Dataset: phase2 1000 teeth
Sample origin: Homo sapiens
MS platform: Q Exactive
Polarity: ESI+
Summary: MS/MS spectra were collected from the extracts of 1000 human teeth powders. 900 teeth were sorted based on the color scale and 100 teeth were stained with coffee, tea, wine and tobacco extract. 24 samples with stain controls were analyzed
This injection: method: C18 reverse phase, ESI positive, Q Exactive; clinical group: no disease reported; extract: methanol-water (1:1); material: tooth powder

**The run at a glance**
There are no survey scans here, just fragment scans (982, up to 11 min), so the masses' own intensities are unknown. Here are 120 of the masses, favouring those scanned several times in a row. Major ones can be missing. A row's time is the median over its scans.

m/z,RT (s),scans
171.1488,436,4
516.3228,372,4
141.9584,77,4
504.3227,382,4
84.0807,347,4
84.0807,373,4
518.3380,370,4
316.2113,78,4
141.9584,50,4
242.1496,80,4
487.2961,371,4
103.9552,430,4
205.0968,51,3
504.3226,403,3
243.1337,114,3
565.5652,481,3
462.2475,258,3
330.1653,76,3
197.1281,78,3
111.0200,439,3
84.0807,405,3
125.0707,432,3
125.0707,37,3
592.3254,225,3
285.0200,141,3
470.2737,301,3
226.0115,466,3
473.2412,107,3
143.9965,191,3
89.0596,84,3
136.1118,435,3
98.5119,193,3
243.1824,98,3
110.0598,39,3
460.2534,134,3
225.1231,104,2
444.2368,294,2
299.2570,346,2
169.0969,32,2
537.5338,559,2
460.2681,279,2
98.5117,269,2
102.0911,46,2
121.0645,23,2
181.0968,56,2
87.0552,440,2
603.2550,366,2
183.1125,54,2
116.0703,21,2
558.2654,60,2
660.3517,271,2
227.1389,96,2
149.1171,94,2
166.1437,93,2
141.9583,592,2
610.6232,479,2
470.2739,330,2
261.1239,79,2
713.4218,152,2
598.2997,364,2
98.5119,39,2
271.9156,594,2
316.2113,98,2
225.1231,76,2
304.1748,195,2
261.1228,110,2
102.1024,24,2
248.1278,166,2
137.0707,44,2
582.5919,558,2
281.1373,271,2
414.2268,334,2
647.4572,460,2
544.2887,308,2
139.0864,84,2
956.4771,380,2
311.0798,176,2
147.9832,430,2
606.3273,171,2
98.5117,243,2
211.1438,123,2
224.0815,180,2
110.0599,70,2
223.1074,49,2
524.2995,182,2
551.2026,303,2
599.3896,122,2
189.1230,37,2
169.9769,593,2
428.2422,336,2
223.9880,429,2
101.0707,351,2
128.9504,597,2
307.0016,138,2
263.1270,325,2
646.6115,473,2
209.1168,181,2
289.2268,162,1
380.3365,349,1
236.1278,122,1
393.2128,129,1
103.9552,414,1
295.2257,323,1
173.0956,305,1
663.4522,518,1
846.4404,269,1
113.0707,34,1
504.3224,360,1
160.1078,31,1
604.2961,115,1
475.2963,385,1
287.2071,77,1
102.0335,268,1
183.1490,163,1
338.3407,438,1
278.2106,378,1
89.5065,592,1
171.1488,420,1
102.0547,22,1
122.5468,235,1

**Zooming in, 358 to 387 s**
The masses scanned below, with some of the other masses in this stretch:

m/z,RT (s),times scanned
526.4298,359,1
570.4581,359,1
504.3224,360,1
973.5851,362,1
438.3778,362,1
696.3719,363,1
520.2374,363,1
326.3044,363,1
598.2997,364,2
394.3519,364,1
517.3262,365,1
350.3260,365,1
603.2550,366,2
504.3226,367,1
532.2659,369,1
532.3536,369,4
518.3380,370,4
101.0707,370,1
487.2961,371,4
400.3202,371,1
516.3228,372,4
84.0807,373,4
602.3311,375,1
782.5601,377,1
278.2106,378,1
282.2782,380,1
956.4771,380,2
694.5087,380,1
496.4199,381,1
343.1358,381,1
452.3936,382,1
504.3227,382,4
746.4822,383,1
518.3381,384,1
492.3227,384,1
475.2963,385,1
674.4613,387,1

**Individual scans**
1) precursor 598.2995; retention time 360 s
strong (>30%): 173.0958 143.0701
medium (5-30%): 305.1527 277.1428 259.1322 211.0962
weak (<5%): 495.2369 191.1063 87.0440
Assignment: [M+NH4]+ of C33H40O9; best candidate, uncertain: C=C(C)C(=O)OCC(O)COc1ccc(C(C)(C)c2ccc(OCC(COC(=O)C(=C)C)OC(=O)C(=C)C)cc2)cc1. Estimated probability 0.70. Likely class: Benzene and substituted derivatives.
Annotated peaks: m/z 495.2369 C29H35O7+ (C4H9NO2 lost) | m/z 305.1527 C21H21O2+ | m/z 277.1428 C16H21O4+ | m/z 259.1322 C16H19O3+ | m/z 211.0962 C11H15O4+ | m/z 191.1063 C12H15O2+ | m/z 173.0958 C12H13O+ | m/z 143.0701 C7H11O3+
Ranked candidates for C33H40O9 [M+NH4]+: C=C(C)C(=O)OCC(O)COc1ccc(C(C)(C)c2ccc(OCC(COC(=O)C(=C)C)OC(=O)C(=C)C)cc2)cc1 0.70 | C=C(C)OC(=O)CC(O)COc1ccc(C(C)(C)c2ccc(OCC(COC(=O)C(=C)C)OC(=O)C(=C)C)cc2)cc1 0.05 | none of these 0.25

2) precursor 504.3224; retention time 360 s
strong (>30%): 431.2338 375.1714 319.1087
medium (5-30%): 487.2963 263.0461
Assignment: [M+NH4]+ of C29H43O4P; best candidate, uncertain: CC(C)(C)c1cc2c(c(C(C)(C)C)c1)OP(=O)(O)Oc1c(cc(C(C)(C)C)cc1C(C)(C)C)C2. Estimated probability 0.63.
Annotated peaks: m/z 487.2963 C29H44O4P+ (NH3 lost) | m/z 431.2338 C25H36O4P+ (C4H11N lost) | m/z 375.1714 C21H28O4P+ (C8H19N lost) | m/z 319.1087 C17H20O4P+ (C12H27N lost) | m/z 263.0461 C13H12O4P+
Ranked candidates for C29H43O4P [M+NH4]+: CC(C)(C)c1cc2c(c(C(C)(C)C)c1)OP(=O)(O)Oc1c(cc(C(C)(C)C)cc1C(C)(C)C)C2 0.63 | none of these 0.37

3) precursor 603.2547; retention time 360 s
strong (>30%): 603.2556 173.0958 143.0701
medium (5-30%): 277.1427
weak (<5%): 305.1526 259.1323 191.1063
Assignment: Comes out with scan 1, and together they fit one molecule, C33H40O9, as [M+NH4]+ there and [M+Na]+ here. [M+Na]+ of C33H40O9, probably C=C(C)C(=O)OCC(O)COc1ccc(C(C)(C)c2ccc(OCC(COC(=O)C(=C)C)OC(=O)C(=C)C)cc2)cc1. Estimated probability 0.72.
Annotated peaks: m/z 603.2556 C33H40NaO9+ precursor | m/z 305.1526 C21H21O2+ | m/z 277.1427 C16H21O4+ (piece *C(C)(C)c1ccc(OCC(O)COC(=O)C(=C)C)cc1) | m/z 259.1323 C16H19O3+ | m/z 191.1063 C12H15O2+ | m/z 173.0958 C12H13O+ | m/z 143.0701 C7H11O3+ (piece *CC(O)COC(=O)C(=C)C)
Ranked candidates for C33H40O9 [M+Na]+: C=C(C)C(=O)OCC(O)COc1ccc(C(C)(C)c2ccc(OCC(COC(=O)C(=C)C)OC(=O)C(=C)C)cc2)cc1 0.72 | none of these 0.28

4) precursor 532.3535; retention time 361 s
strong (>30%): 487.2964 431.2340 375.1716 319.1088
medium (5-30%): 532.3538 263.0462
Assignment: Precursor loses C2H7N to 487.2964. Candidate ion formulas, none certain: C31H51NO4P+, score 0.37.

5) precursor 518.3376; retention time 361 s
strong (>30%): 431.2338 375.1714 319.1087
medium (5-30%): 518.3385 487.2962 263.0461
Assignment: Precursor loses CH5N to 487.2962. Candidate ion formulas, none certain: C30H49NO4P+, score 0.34.

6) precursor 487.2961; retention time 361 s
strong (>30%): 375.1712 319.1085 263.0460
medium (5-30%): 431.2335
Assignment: [M+H]+ of C29H43O4P; best candidate, uncertain: CC(C)(C)c1cc2c(c(C(C)(C)C)c1)OP(=O)(O)Oc1c(cc(C(C)(C)C)cc1C(C)(C)C)C2. Estimated probability 0.54. Likely class: Organic phosphoric acids and derivatives.
Annotated peaks: m/z 431.2335 C25H36O4P+ (C4H8 lost) | m/z 375.1712 C21H28O4P+ (C8H16 lost) | m/z 319.1085 C17H20O4P+ (C12H24 lost) | m/z 263.0460 C13H12O4P+
Ranked candidates for C29H43O4P [M+H]+: CC(C)(C)c1cc2c(c(C(C)(C)C)c1)OP(=O)(O)Oc1c(cc(C(C)(C)C)cc1C(C)(C)C)C2 0.54 | CC(C)(C)c1ccc2c(C(C)(C)C)c1Cc1c(C(C)(C)C)ccc(c1C(C)(C)C)OP(=O)(O)O2 0.04 | COP1(=O)Oc2c(cc(C(C)(C)C)cc2C(C)(C)C)-c2cc(C(C)(C)C)cc(C(C)(C)C)c2O1 0.04 | CC(C)(C)c1cc2c(c(C(C)(C)C)c1)Cc1c(cc(C(C)(C)C)cc1C(C)(C)C)OP(=O)(O)O2 0.04 | none of these 0.34

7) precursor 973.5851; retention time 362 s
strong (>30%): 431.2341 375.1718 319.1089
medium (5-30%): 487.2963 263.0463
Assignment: Appears at about the same time as scan 2, and together they fit one molecule, C29H43O4P, as [M+NH4]+ there and [2M+H]+ here. The ion is then C58H87O8P2+.
Annotated peaks: m/z 431.2341 C25H36O4P+ | m/z 375.1718 C21H28O4P+ | m/z 319.1089 C17H20O4P+ | m/z 263.0463 C13H12O4P+

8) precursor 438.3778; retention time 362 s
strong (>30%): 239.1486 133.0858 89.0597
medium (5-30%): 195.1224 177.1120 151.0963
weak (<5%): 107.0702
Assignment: C23H52NO6+; most likely C23H48O6 as [M+NH4]+. No structure assigned. Estimated probability 0.89. Likely class: Organooxygen compounds.
Annotated peaks: m/z 239.1486 C10H23O6+ (C13H29N lost) | m/z 195.1224 C8H19O5+ | m/z 151.0963 C6H15O4+
Ranked candidates for C23H48O6 [M+NH4]+: 2-[2-[2-[2-(2-tridecoxyethoxy)ethoxy]ethoxy]ethoxy]ethanol, CCCCCCCCCCCCCOCCOCCOCCOCCOCCO 0.20 | CCCCCCCCCCCC(C)OCCOCCOCCOCCOCCO (in silico) 0.11 | none of these 0.69

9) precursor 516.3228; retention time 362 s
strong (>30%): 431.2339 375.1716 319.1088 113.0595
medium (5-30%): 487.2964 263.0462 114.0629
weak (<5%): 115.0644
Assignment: Tentative composition C32H42N3O3+. This scan alone may not settle the call. Estimated probability 0.53.
Annotated peaks: m/z 487.2964 C31H39N2O3+ (CH3N lost) | m/z 431.2339 C27H31N2O3+ (C5H11N lost) | m/z 375.1716 C23H23N2O3+ (C9H19N lost) | m/z 319.1088 C19H15N2O3+ (C13H27N lost) | m/z 113.0595 C6H9O2+

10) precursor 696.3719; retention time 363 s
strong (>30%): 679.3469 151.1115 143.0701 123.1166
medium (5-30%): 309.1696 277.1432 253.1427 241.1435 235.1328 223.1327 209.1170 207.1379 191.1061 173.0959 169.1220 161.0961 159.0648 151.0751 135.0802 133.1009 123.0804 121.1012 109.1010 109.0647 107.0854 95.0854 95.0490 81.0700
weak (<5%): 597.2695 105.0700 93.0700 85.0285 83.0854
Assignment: Precursor loses NH3 to 679.3469. Candidate ion formulas, none certain: C39H54NO10+, score 0.71. Top candidate: [M+NH4]+ of C39H50O10. If C39H54NO10+: fragment formulas: 679.3469 C39H51O10+, 597.2695 C33H41O10+, 309.1696 C17H25O5+, 277.1432 C16H21O4+, 253.1427 C14H21O4+, 241.1435 C13H21O4+, 235.1328 C14H19O3+, 223.1327 C13H19O3+, 209.1170 C12H17O3+, 207.1379 C13H19O2+, 191.1061 C12H15O2+, 173.0959 C12H13O+, 169.1220 C10H17O2+, 161.0961 C11H13O+, 159.0648 C7H11O4+, 151.1115 C10H15O+, 151.0751 C9H11O2+, 143.0701 C7H11O3+, 135.0802 C9H11O+, 133.1009 C10H13+, 123.1166 C9H15+, 123.0804 C8H11O+, 121.1012 C9H13+, 109.1010 C8H13+, 109.0647 C7H9O+, 107.0854 C8H11+, 95.0854 C7H11+, 95.0490 C6H7O+, 93.0700 C7H9+, 83.0854 C6H11+, 81.0700 C6H9+.

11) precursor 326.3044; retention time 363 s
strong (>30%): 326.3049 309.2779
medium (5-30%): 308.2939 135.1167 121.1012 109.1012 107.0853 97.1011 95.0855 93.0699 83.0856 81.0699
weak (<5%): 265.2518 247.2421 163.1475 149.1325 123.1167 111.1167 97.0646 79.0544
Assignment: A weak lead: NAE 18:1, C20H39NO2, [M+H]+. Estimated probability 0.53.
Annotated peaks: m/z 326.3049 C20H40NO2+ precursor | m/z 309.2779 C20H37O2+ (NH3 lost) | m/z 308.2939 C20H38NO+ (H2O lost) | m/z 265.2518 C18H33O+ (C2H7NO lost) | m/z 247.2421 C18H31+ | m/z 163.1475 C12H19+ | m/z 149.1325 C11H17+ | m/z 135.1167 C10H15+ | m/z 123.1167 C9H15+ | m/z 121.1012 C9H13+ | m/z 111.1167 C8H15+ | m/z 109.1012 C8H13+ | m/z 107.0853 C8H11+ | m/z 97.1011 C7H13+ | m/z 97.0646 C6H9O+ | m/z 95.0855 C7H11+ | m/z 93.0699 C7H9+ | m/z 83.0856 C6H11+ | m/z 81.0699 C6H9+ | m/z 79.0544 C6H7+

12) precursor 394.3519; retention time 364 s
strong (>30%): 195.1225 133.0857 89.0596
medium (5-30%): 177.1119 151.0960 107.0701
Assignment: C21H48NO5+; most likely C21H44O5 as [M+NH4]+. No structure assigned. Estimated probability 0.98. Likely class: Organooxygen compounds.
Annotated peaks: m/z 195.1225 C8H19O5+ (C13H29N lost) | m/z 151.0960 C6H15O4+ | m/z 107.0701 C4H11O3+
Ranked candidates for C21H44O5 [M+NH4]+: 2-[2-[2-(2-tridecoxyethoxy)ethoxy]ethoxy]ethanol, CCCCCCCCCCCCCOCCOCCOCCOCCO 0.13 | 2-[2-[2-(2-tridecan-7-yloxyethoxy)ethoxy]ethoxy]ethanol, CCCCCCC(CCCCCC)OCCOCCOCCOCCO 0.06 | CCCCCCCCCCCC(C)OCCOCCOCCOCCO (in silico) 0.04 | none of these 0.77

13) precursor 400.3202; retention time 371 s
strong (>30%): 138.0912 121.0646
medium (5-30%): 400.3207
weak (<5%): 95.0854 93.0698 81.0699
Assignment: Lipid FA 18:2 amide of tyramine (C26H41NO2, [M+H]+), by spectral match. Class: N-acyl amide.
Annotated peaks: m/z 400.3207 C26H42NO2+ precursor | m/z 138.0912 C8H12NO+ | m/z 121.0646 C8H9O+ | m/z 95.0854 C7H11+ | m/z 93.0698 C7H9+ | m/z 81.0699 C6H9+

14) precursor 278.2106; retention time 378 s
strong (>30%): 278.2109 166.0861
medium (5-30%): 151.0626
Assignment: 2-Ethylhexyl 4-(dimethylamino)benzoate, C17H27NO2, [M+H]+, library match (level 2). SMILES C(CC)CC(CC)COC(=O)c1ccc(N(C)C)cc1 Alternative with the same formula: Terbucarb (CNC(=O)Oc1c(C(C)(C)C)cc(C)cc1C(C)(C)C). Belongs to Benzenoids > Benzene and substituted derivatives.
Annotated peaks: m/z 278.2109 C17H28NO2+ precursor | m/z 166.0861 C9H12NO2+ (C8H16 lost) | m/z 151.0626 C8H9NO2+•

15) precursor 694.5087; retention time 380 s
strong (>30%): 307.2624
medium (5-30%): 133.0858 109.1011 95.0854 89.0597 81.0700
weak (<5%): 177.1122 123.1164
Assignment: C36H72NO11+; most likely C36H68O11 as [M+NH4]+. No structure assigned. Estimated probability 0.93. Likely class: Fatty Acyls.
Annotated peaks: m/z 307.2624 C20H35O2+ | m/z 133.0858 C6H13O3+ | m/z 109.1011 C8H13+ | m/z 95.0854 C7H11+ | m/z 89.0597 C4H9O2+ | m/z 81.0700 C6H9+
Ranked candidates for C36H68O11 [M+NH4]+: CCCCCC=CCC=CCCCCCCCC(=O)OCCOCCOCCOCCOCCOCCOCCOCCOCCO (in silico) 0.22 | none of these 0.78

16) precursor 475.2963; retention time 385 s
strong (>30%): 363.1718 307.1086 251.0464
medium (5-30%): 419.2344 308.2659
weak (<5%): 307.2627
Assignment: [M+H]+ of C28H43O4P; best candidate, uncertain: bis(2,4-ditert-butylphenyl) hydrogen phosphate, CC(C)(C)c1ccc(OP(=O)(O)Oc2ccc(C(C)(C)C)cc2C(C)(C)C)c(C(C)(C)C)c1. Estimated probability 0.51. Likely class: Organic phosphoric acids and derivatives.
Annotated peaks: m/z 419.2344 C24H36O4P+ (C4H8 lost) | m/z 363.1718 C20H28O4P+ (C8H16 lost) | m/z 307.1086 C16H20O4P+ (C12H24 lost) | m/z 251.0464 C12H12O4P+
Ranked candidates for C28H43O4P [M+H]+: bis(2,4-ditert-butylphenyl) hydrogen phosphate, CC(C)(C)c1ccc(OP(=O)(O)Oc2ccc(C(C)(C)C)cc2C(C)(C)C)c(C(C)(C)C)c1 0.51 | none of these 0.49

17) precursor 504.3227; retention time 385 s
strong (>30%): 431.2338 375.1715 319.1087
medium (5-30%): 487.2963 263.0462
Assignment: [M+NH4]+ of C29H43O4P; best candidate, uncertain: CC(C)(C)c1cc2c(c(C(C)(C)C)c1)OP(=O)(O)Oc1c(cc(C(C)(C)C)cc1C(C)(C)C)C2. Estimated probability 0.63.
Annotated peaks: m/z 487.2963 C29H44O4P+ (NH3 lost) | m/z 431.2338 C25H36O4P+ (C4H11N lost) | m/z 375.1715 C21H28O4P+ (C8H19N lost) | m/z 319.1087 C17H20O4P+ (C12H27N lost) | m/z 263.0462 C13H12O4P+
Ranked candidates for C29H43O4P [M+NH4]+: CC(C)(C)c1cc2c(c(C(C)(C)C)c1)OP(=O)(O)Oc1c(cc(C(C)(C)C)cc1C(C)(C)C)C2 0.63 | none of these 0.37

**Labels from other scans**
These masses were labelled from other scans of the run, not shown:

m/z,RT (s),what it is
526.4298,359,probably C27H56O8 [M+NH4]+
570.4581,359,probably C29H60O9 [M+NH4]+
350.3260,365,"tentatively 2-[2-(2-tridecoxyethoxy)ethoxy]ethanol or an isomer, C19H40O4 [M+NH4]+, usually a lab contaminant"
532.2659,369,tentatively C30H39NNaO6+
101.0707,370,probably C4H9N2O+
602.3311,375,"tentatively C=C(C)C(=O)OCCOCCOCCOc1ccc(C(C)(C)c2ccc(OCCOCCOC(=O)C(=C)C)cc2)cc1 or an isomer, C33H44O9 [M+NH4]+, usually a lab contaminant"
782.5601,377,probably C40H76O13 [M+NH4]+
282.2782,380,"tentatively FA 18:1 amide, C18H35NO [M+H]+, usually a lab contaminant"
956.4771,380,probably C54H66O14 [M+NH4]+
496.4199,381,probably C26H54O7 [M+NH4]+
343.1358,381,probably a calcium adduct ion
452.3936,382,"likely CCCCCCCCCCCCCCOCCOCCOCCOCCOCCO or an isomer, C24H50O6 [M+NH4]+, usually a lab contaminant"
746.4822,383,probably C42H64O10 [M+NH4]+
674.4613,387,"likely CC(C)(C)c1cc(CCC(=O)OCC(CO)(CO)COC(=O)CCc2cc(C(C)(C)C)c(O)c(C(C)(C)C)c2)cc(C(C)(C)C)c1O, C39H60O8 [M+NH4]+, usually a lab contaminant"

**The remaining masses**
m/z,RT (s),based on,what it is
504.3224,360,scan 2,"tentatively CC(C)(C)c1cc2c(c(C(C)(C)C)c1)OP(=O)(O)Oc1c(cc(C(C)(C)C)cc1C(C)(C)C)C2, C29H43O4P [M+NH4]+, usually a lab contaminant"
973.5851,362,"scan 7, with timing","probably [2M+H]+ of the molecule that gives 504.3224 (C29H43O4P), usually a lab contaminant"
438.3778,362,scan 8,probably C23H48O6 [M+NH4]+
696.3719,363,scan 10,no label
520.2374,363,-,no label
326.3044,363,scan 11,"tentatively NAE 18:1, C20H39NO2 [M+H]+"
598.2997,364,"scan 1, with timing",probably [M+NH4]+ of the molecule that gives 603.2550 (C33H40O9)
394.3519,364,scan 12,probably C21H44O5 [M+NH4]+
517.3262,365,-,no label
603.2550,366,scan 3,"likely C=C(C)C(=O)OCC(O)COc1ccc(C(C)(C)c2ccc(OCC(COC(=O)C(=C)C)OC(=O)C(=C)C)cc2)cc1, C33H40O9 [M+Na]+"
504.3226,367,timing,"probably [M+NH4]+ of the molecule that gives 487.2961 (C29H43O4P), usually a lab contaminant"
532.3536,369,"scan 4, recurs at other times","no label (perhaps background, or a peak's tail)"
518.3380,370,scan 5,no label
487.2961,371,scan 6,"tentatively CC(C)(C)c1cc2c(c(C(C)(C)C)c1)OP(=O)(O)Oc1c(cc(C(C)(C)C)cc1C(C)(C)C)C2, C29H43O4P [M+H]+, usually a lab contaminant"
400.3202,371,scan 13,"putatively FA 18:2 amide of tyramine, C26H41NO2 [M+H]+"
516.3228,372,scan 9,tentatively C32H42N3O3+
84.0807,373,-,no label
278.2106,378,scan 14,"putatively 2-Ethylhexyl 4-(dimethylamino)benzoate or an isomer, C17H27NO2 [M+H]+"
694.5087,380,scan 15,probably C36H68O11 [M+NH4]+
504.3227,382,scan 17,"tentatively CC(C)(C)c1cc2c(c(C(C)(C)C)c1)OP(=O)(O)Oc1c(cc(C(C)(C)C)cc1C(C)(C)C)C2, C29H43O4P [M+NH4]+, usually a lab contaminant"
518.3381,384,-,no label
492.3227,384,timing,"probably [M+NH4]+ of the molecule that gives 475.2963 (C28H43O4P), usually a lab contaminant"
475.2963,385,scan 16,"tentatively bis(2,4-ditert-butylphenyl) hydrogen phosphate, C28H43O4P [M+H]+, usually a lab contaminant"

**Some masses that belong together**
- At 360 s, 2 masses probably come from one molecule, tentatively CC(C)(C)c1cc2c(c(C(C)(C)C)c1)OP(=O)(O)Oc1c(cc(C(C)(C)C)cc1C(C)(C)C)C2 (C29H43O4P), usually a lab contaminant: 504.3224 [M+NH4]+ and 973.5851 [2M+H]+.
- At 366 s, 2 masses probably come from one molecule, likely C=C(C)C(=O)OCC(O)COc1ccc(C(C)(C)c2ccc(OCC(COC(=O)C(=C)C)OC(=O)C(=C)C)cc2)cc1 (C33H40O9): 603.2550 [M+Na]+ and 598.2997 [M+NH4]+.
- At 371 s, 2 masses probably come from one molecule, tentatively CC(C)(C)c1cc2c(c(C(C)(C)C)c1)OP(=O)(O)Oc1c(cc(C(C)(C)C)cc1C(C)(C)C)C2 (C29H43O4P), usually a lab contaminant: 487.2961 [M+H]+ and 504.3226 [M+NH4]+.
- At 385 s, 2 masses probably come from one molecule, tentatively bis(2,4-ditert-butylphenyl) hydrogen phosphate (C28H43O4P), usually a lab contaminant: 475.2963 [M+H]+ and 492.3227 [M+NH4]+.